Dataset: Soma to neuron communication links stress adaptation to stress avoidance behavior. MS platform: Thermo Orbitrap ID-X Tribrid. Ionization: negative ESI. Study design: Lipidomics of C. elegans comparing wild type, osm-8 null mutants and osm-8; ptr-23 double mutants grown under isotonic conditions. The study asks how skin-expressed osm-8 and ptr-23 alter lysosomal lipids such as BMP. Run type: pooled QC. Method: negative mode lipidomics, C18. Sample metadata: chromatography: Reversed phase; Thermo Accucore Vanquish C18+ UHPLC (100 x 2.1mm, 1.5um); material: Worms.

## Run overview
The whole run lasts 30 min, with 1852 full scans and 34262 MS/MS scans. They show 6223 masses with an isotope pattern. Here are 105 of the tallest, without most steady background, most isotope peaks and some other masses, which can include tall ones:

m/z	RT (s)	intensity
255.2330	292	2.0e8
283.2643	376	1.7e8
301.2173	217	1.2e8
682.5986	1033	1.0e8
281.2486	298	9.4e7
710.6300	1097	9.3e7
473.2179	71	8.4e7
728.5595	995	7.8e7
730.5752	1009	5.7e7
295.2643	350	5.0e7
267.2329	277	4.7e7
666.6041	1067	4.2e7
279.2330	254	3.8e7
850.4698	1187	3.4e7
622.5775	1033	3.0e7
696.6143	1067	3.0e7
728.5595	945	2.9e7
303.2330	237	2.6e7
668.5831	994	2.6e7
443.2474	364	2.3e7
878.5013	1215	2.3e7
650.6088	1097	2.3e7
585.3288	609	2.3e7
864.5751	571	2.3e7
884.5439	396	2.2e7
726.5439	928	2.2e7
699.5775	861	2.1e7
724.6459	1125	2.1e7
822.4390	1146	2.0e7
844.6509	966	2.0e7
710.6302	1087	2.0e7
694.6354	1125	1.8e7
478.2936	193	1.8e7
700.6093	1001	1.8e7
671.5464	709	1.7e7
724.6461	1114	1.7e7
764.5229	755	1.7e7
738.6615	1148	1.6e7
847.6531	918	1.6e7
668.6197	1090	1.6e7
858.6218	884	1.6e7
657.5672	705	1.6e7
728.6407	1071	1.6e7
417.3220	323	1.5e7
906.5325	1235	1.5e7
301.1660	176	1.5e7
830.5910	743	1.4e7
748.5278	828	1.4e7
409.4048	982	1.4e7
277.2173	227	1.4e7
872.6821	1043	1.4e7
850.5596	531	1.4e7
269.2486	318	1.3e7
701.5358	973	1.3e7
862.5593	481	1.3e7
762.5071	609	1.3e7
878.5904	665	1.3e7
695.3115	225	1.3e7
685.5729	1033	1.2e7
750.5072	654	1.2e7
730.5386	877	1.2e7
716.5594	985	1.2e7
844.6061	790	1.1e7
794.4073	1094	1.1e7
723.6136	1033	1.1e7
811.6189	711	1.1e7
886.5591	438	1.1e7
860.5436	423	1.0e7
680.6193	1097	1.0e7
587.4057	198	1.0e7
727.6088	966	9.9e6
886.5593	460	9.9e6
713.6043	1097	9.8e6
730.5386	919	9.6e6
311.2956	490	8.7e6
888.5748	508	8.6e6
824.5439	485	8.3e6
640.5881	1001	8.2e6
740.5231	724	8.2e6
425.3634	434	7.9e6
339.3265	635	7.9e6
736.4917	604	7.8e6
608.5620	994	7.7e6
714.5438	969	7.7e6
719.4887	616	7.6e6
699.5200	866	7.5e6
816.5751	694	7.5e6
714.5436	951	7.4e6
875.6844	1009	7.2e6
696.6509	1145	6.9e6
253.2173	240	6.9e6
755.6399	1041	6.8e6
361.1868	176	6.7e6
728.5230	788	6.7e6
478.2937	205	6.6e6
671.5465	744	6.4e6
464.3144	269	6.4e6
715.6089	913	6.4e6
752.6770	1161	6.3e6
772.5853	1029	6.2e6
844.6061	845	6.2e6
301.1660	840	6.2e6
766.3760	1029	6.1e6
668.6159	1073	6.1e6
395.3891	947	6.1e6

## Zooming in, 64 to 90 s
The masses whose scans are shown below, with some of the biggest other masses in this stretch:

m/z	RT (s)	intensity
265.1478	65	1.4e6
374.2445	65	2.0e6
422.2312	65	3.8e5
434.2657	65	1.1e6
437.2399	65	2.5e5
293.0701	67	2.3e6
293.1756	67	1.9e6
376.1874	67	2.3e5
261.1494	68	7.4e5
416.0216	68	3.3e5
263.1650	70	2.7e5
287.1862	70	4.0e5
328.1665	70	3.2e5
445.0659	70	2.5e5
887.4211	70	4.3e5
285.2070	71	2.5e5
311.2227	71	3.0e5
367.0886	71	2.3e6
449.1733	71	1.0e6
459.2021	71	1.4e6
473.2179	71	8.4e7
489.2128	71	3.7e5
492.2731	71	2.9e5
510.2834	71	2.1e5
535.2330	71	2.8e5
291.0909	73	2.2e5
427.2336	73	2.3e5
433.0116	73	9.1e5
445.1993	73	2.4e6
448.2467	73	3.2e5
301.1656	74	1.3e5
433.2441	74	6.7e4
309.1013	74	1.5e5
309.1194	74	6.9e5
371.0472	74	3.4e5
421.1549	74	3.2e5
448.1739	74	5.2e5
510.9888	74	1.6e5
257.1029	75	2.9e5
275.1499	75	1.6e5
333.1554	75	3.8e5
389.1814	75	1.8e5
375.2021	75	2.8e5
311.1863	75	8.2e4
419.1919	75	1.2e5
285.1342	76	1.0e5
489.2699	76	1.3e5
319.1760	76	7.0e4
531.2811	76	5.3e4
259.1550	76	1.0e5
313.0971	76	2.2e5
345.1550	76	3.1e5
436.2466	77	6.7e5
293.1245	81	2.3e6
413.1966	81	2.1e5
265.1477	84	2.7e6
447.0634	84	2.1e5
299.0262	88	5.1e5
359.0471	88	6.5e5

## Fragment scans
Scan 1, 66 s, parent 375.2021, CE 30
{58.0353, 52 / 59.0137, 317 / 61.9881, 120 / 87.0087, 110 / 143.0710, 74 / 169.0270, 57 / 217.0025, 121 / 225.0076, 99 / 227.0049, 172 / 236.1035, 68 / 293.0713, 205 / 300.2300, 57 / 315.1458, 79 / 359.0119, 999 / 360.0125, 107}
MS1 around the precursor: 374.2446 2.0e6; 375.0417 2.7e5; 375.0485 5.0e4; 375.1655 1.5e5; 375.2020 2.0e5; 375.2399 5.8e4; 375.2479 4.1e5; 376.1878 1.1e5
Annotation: Composition C18H31O8-; not identified further. Another ion of the same compound would help confirm this. The spectrum may be mixed.

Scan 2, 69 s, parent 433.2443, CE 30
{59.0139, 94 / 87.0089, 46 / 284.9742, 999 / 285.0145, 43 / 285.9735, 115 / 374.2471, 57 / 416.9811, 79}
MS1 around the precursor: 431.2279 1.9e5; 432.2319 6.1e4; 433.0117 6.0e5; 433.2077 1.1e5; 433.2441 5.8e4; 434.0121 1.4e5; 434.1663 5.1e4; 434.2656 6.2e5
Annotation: Tentative composition C21H37O9-. Another ion of the same compound would help confirm this. Some main peaks are unassigned, so the spectrum may be mixed. The spectrum may be mixed.

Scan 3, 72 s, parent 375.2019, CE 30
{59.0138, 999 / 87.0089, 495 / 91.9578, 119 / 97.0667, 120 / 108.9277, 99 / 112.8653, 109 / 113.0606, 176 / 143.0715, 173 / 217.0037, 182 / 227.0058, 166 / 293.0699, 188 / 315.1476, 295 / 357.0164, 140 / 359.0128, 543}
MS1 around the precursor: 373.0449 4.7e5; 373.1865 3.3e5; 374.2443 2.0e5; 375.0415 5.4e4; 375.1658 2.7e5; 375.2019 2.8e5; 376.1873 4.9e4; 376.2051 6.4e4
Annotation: Composition C18H31O8-; not identified further. Another ion of the same compound would help confirm this. Confidence 0.95.
Fragment ions: 59.0138: C2H3O2-; 87.0089: C3H3O3-; 97.0667: C6H9O-; 113.0606: C6H9O2-; 143.0715: C7H11O3-

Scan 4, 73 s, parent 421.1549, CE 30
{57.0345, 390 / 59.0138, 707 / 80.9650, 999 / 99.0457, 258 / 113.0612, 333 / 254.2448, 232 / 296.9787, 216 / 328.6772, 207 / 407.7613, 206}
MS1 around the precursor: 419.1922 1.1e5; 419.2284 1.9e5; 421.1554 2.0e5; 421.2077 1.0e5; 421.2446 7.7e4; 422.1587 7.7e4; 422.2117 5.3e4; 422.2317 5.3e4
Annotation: Formula candidates: C19H25N4O5S- 0.46. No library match.

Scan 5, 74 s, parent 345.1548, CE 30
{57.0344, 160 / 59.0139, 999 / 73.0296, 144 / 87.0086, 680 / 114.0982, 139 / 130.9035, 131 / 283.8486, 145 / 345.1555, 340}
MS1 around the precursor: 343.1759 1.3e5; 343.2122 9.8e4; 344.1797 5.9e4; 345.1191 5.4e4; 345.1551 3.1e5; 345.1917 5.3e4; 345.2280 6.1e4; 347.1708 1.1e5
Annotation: Composition C16H25O8-; not identified further. Confidence 0.97.
Fragment ions: 57.0344: C3H5O-; 59.0139: C2H3O2-; 73.0296: C3H5O2-; 87.0086: C3H3O3-; 345.1555: C16H25O8- precursor

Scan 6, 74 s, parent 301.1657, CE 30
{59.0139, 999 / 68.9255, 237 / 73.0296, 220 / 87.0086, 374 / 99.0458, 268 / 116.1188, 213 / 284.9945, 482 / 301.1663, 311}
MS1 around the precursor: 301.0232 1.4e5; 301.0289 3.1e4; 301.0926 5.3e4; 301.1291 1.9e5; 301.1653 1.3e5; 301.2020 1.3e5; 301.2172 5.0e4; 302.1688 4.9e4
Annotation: Composition C15H25O6-; not identified further. Confidence 0.99.
Fragment ions: 59.0139: C2H3O2-; 73.0296: C3H5O2-; 87.0086: C3H3O3-; 99.0458: C5H7O2-; 301.1663: C15H25O6- precursor

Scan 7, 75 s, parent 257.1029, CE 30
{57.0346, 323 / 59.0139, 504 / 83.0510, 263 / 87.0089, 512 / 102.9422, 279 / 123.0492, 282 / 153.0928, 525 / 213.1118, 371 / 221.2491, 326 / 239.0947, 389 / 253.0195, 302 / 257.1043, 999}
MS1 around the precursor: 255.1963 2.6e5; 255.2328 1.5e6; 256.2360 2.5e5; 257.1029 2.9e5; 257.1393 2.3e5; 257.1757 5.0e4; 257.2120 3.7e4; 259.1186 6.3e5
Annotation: Composition C12H17O6-; not identified further. This scan alone may not settle the call. Confidence 0.91. The spectrum may be mixed.
Fragment ions: 57.0346: C3H5O-; 59.0139: C2H3O2-; 83.0510: C5H7O-; 87.0089: C3H3O3-; 153.0928: C9H13O2-; 257.1043: C12H17O6- precursor

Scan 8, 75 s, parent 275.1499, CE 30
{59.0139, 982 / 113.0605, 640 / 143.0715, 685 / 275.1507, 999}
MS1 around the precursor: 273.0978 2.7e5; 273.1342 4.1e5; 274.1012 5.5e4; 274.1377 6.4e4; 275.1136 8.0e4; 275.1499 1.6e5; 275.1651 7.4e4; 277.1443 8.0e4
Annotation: Composition C13H23O6-; not identified further. Confidence 0.98.
Fragment ions: 59.0139: C2H3O2-; 113.0605: C6H9O2-; 143.0715: C7H11O3-; 275.1507: C13H23O6- precursor

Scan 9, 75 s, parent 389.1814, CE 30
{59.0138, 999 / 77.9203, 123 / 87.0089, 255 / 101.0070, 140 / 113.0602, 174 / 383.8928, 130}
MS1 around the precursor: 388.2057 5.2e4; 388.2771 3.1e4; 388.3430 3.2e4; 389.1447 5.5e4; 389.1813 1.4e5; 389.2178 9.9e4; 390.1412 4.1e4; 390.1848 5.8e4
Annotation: Composition C18H29O9-; not identified further. Confidence 0.98.
Fragment ions: 59.0138: C2H3O2-; 87.0089: C3H3O3-; 113.0602: C6H9O2-

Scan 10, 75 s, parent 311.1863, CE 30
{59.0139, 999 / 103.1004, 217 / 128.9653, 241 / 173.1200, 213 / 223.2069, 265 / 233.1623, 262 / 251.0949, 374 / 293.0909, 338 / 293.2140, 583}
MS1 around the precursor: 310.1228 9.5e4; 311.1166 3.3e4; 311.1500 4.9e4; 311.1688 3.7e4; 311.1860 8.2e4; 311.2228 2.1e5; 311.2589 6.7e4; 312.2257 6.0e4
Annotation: Tentative composition C17H27O5-. This scan alone may not settle the call. The spectrum may be mixed.

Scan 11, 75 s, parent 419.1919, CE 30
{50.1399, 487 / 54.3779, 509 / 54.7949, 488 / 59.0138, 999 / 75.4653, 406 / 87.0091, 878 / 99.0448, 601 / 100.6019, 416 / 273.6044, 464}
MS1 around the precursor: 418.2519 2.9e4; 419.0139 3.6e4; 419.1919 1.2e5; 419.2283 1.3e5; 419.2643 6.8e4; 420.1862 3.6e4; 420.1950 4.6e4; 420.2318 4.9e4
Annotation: Composition C19H31O10-; not identified further. Some main peaks are unassigned, so the spectrum may be mixed. The spectrum may be mixed.

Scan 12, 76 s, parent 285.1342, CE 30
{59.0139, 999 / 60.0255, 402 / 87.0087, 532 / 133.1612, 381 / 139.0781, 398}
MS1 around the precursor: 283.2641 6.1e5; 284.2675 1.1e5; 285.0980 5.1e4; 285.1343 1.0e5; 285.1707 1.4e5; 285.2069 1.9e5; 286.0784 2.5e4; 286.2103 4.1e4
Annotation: Composition C14H21O6-; not identified further. Confidence 0.90.
Fragment ions: 59.0139: C2H3O2-; 87.0087: C3H3O3-

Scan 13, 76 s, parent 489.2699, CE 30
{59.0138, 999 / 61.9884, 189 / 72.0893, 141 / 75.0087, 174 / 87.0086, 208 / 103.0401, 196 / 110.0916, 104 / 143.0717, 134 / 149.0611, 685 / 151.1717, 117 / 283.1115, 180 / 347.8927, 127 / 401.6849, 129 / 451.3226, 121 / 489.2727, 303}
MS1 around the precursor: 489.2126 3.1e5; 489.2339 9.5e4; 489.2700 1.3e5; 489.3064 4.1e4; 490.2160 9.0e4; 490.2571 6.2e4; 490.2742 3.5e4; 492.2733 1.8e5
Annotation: Tentative composition C24H41O10-. Another ion of the same compound would help confirm this. Confidence 0.69. The spectrum may be mixed.
Fragment ions: 59.0138: C2H3O2-; 75.0087: C2H3O3-; 87.0086: C3H3O3-; 103.0401: C4H7O3-; 143.0717: C7H11O3-; 149.0611: C9H9O2-; 489.2727: C24H41O10- precursor

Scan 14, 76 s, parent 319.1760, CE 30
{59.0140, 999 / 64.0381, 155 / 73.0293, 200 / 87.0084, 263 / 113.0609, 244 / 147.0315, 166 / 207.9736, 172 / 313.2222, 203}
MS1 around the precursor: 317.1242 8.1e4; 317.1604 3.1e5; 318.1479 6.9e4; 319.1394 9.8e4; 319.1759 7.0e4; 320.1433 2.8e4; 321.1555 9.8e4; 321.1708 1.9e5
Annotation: Tentative composition C15H27O7-. Confidence 0.65. The spectrum may be mixed.
Fragment ions: 59.0140: C2H3O2-; 73.0293: C3H5O2-; 87.0084: C3H3O3-; 113.0609: C6H9O2-

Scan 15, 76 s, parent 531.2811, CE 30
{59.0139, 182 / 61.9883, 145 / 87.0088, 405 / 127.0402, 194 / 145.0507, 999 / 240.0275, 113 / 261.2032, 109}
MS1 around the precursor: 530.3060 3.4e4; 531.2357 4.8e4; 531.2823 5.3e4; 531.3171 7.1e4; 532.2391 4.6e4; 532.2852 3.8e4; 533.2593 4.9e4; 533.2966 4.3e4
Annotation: No confident formula. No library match. The spectrum may be mixed.

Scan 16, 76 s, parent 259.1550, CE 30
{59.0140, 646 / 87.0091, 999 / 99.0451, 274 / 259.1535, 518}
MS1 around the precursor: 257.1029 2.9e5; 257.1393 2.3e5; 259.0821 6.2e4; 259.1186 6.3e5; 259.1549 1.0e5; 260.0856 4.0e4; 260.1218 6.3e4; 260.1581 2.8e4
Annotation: Composition C13H23O5-; not identified further. Confidence 1.00.
Fragment ions: 59.0140: C2H3O2-; 87.0091: C3H3O3-; 99.0451: C5H7O2-; 259.1535: C13H23O5- precursor

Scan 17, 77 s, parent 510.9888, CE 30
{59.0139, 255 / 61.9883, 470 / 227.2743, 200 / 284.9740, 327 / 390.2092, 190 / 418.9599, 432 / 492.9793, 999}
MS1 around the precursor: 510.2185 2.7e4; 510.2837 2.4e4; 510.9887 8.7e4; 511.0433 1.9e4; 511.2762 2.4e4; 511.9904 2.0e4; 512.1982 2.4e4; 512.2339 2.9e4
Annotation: Likely inorganic or metal-containing ion. Confidence 0.80. The spectrum may be mixed.

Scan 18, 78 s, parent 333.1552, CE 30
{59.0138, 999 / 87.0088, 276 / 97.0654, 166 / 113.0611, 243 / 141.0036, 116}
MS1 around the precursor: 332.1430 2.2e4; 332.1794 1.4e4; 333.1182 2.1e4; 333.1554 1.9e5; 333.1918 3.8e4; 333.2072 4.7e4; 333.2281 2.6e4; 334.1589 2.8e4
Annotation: Composition C15H25O8-; not identified further. Confidence 0.93.
Fragment ions: 59.0138: C2H3O2-; 87.0088: C3H3O3-; 97.0654: C6H9O-; 113.0611: C6H9O2-

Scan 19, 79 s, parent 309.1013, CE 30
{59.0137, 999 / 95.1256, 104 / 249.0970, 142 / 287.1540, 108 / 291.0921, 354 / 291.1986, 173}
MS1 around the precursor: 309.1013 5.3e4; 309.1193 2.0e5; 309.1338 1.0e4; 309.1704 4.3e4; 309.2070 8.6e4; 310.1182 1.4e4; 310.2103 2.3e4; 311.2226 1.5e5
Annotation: Mass differences fit H2O to 291.0921. No confident formula. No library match. The spectrum may be mixed.

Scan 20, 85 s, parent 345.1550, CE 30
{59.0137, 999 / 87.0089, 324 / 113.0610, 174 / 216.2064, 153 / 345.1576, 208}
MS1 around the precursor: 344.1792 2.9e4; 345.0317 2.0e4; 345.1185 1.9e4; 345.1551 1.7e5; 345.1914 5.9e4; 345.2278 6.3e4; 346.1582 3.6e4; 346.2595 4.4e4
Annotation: Composition C16H25O8-; not identified further. Confidence 0.93.
Fragment ions: 59.0137: C2H3O2-; 87.0089: C3H3O3-; 113.0610: C6H9O2-; 345.1576: C16H25O8- precursor

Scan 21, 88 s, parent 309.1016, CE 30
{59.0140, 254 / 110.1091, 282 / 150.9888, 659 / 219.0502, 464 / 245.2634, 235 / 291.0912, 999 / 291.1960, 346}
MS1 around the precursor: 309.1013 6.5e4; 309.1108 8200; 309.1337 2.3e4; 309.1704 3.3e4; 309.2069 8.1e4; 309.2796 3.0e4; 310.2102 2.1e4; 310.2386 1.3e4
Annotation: Mass differences fit H2O to 291.0912. No confident formula. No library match. The spectrum may be mixed.

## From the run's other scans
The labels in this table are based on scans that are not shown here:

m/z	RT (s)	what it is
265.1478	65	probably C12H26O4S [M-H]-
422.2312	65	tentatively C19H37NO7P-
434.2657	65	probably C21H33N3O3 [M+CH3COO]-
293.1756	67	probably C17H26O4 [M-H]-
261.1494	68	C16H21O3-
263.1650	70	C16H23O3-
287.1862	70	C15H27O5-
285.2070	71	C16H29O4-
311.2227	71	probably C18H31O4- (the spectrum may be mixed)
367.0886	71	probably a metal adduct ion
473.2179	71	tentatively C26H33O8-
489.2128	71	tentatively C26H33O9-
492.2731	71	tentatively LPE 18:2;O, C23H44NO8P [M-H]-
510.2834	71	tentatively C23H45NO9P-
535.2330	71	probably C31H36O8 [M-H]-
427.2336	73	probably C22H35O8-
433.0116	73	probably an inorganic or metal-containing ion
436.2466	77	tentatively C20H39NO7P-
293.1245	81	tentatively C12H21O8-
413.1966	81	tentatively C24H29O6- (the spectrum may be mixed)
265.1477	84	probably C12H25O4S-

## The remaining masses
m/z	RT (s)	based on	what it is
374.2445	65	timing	probably [M-H]- of the molecule that gives 434.2657 (C21H33N3O3)
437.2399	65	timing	probably [M+NO3]- of the molecule that gives 434.2657 (C21H33N3O3)
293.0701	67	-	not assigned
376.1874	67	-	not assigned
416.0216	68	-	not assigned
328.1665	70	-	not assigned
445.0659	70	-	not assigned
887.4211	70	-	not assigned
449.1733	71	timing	probably [M+Cl]- of the molecule that gives 473.2179 (tentatively C24H30O6)
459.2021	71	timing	probably [M+HCOO]- of the molecule that gives 473.2179 (tentatively C24H30O6)
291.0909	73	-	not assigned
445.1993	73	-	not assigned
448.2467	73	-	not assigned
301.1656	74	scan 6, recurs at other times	C15H25O6- (perhaps background, or a peak's tail)
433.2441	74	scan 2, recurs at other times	tentatively C21H37O9- (the spectrum may be mixed) (perhaps background, or a peak's tail)
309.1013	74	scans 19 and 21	not assigned
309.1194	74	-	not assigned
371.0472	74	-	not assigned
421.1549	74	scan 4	not assigned
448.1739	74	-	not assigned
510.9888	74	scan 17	probably an inorganic or metal-containing ion
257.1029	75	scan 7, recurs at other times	probably C12H17O6- (the spectrum may be mixed) (perhaps background, or a peak's tail)
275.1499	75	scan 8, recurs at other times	C13H23O6- (perhaps background, or a peak's tail)
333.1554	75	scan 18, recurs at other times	C15H25O8- (perhaps background, or a peak's tail)
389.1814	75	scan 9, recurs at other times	C18H29O9- (perhaps background, or a peak's tail)
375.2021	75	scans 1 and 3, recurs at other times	probably C18H31O8- (the spectrum may be mixed) (perhaps background, or a peak's tail)
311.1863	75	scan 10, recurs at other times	tentatively C17H27O5- (the spectrum may be mixed) (perhaps background, or a peak's tail)
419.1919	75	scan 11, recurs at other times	probably C19H31O10- (the spectrum may be mixed) (perhaps background, or a peak's tail)
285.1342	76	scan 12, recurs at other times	C14H21O6- (perhaps background, or a peak's tail)
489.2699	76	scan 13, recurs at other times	tentatively C24H41O10- (the spectrum may be mixed) (perhaps background, or a peak's tail)
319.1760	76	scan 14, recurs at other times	tentatively C15H27O7- (the spectrum may be mixed) (perhaps background, or a peak's tail)
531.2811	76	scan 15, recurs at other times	not assigned (perhaps background, or a peak's tail)
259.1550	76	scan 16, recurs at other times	C13H23O5- (perhaps background, or a peak's tail)
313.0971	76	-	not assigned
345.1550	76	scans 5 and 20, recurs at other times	C16H25O8- (perhaps background, or a peak's tail)
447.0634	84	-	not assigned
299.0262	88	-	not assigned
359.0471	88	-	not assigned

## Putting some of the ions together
- At 65 s, 3 masses probably come from one molecule, C21H33N3O3: 434.2657 [M+CH3COO]-, 374.2445 [M-H]- and 437.2399 [M+NO3]-.
- At 71 s, 3 masses probably come from one molecule, C24H30O6: 473.2179 [M+CH3COO]-, 459.2021 [M+HCOO]- and 449.1733 [M+Cl]-.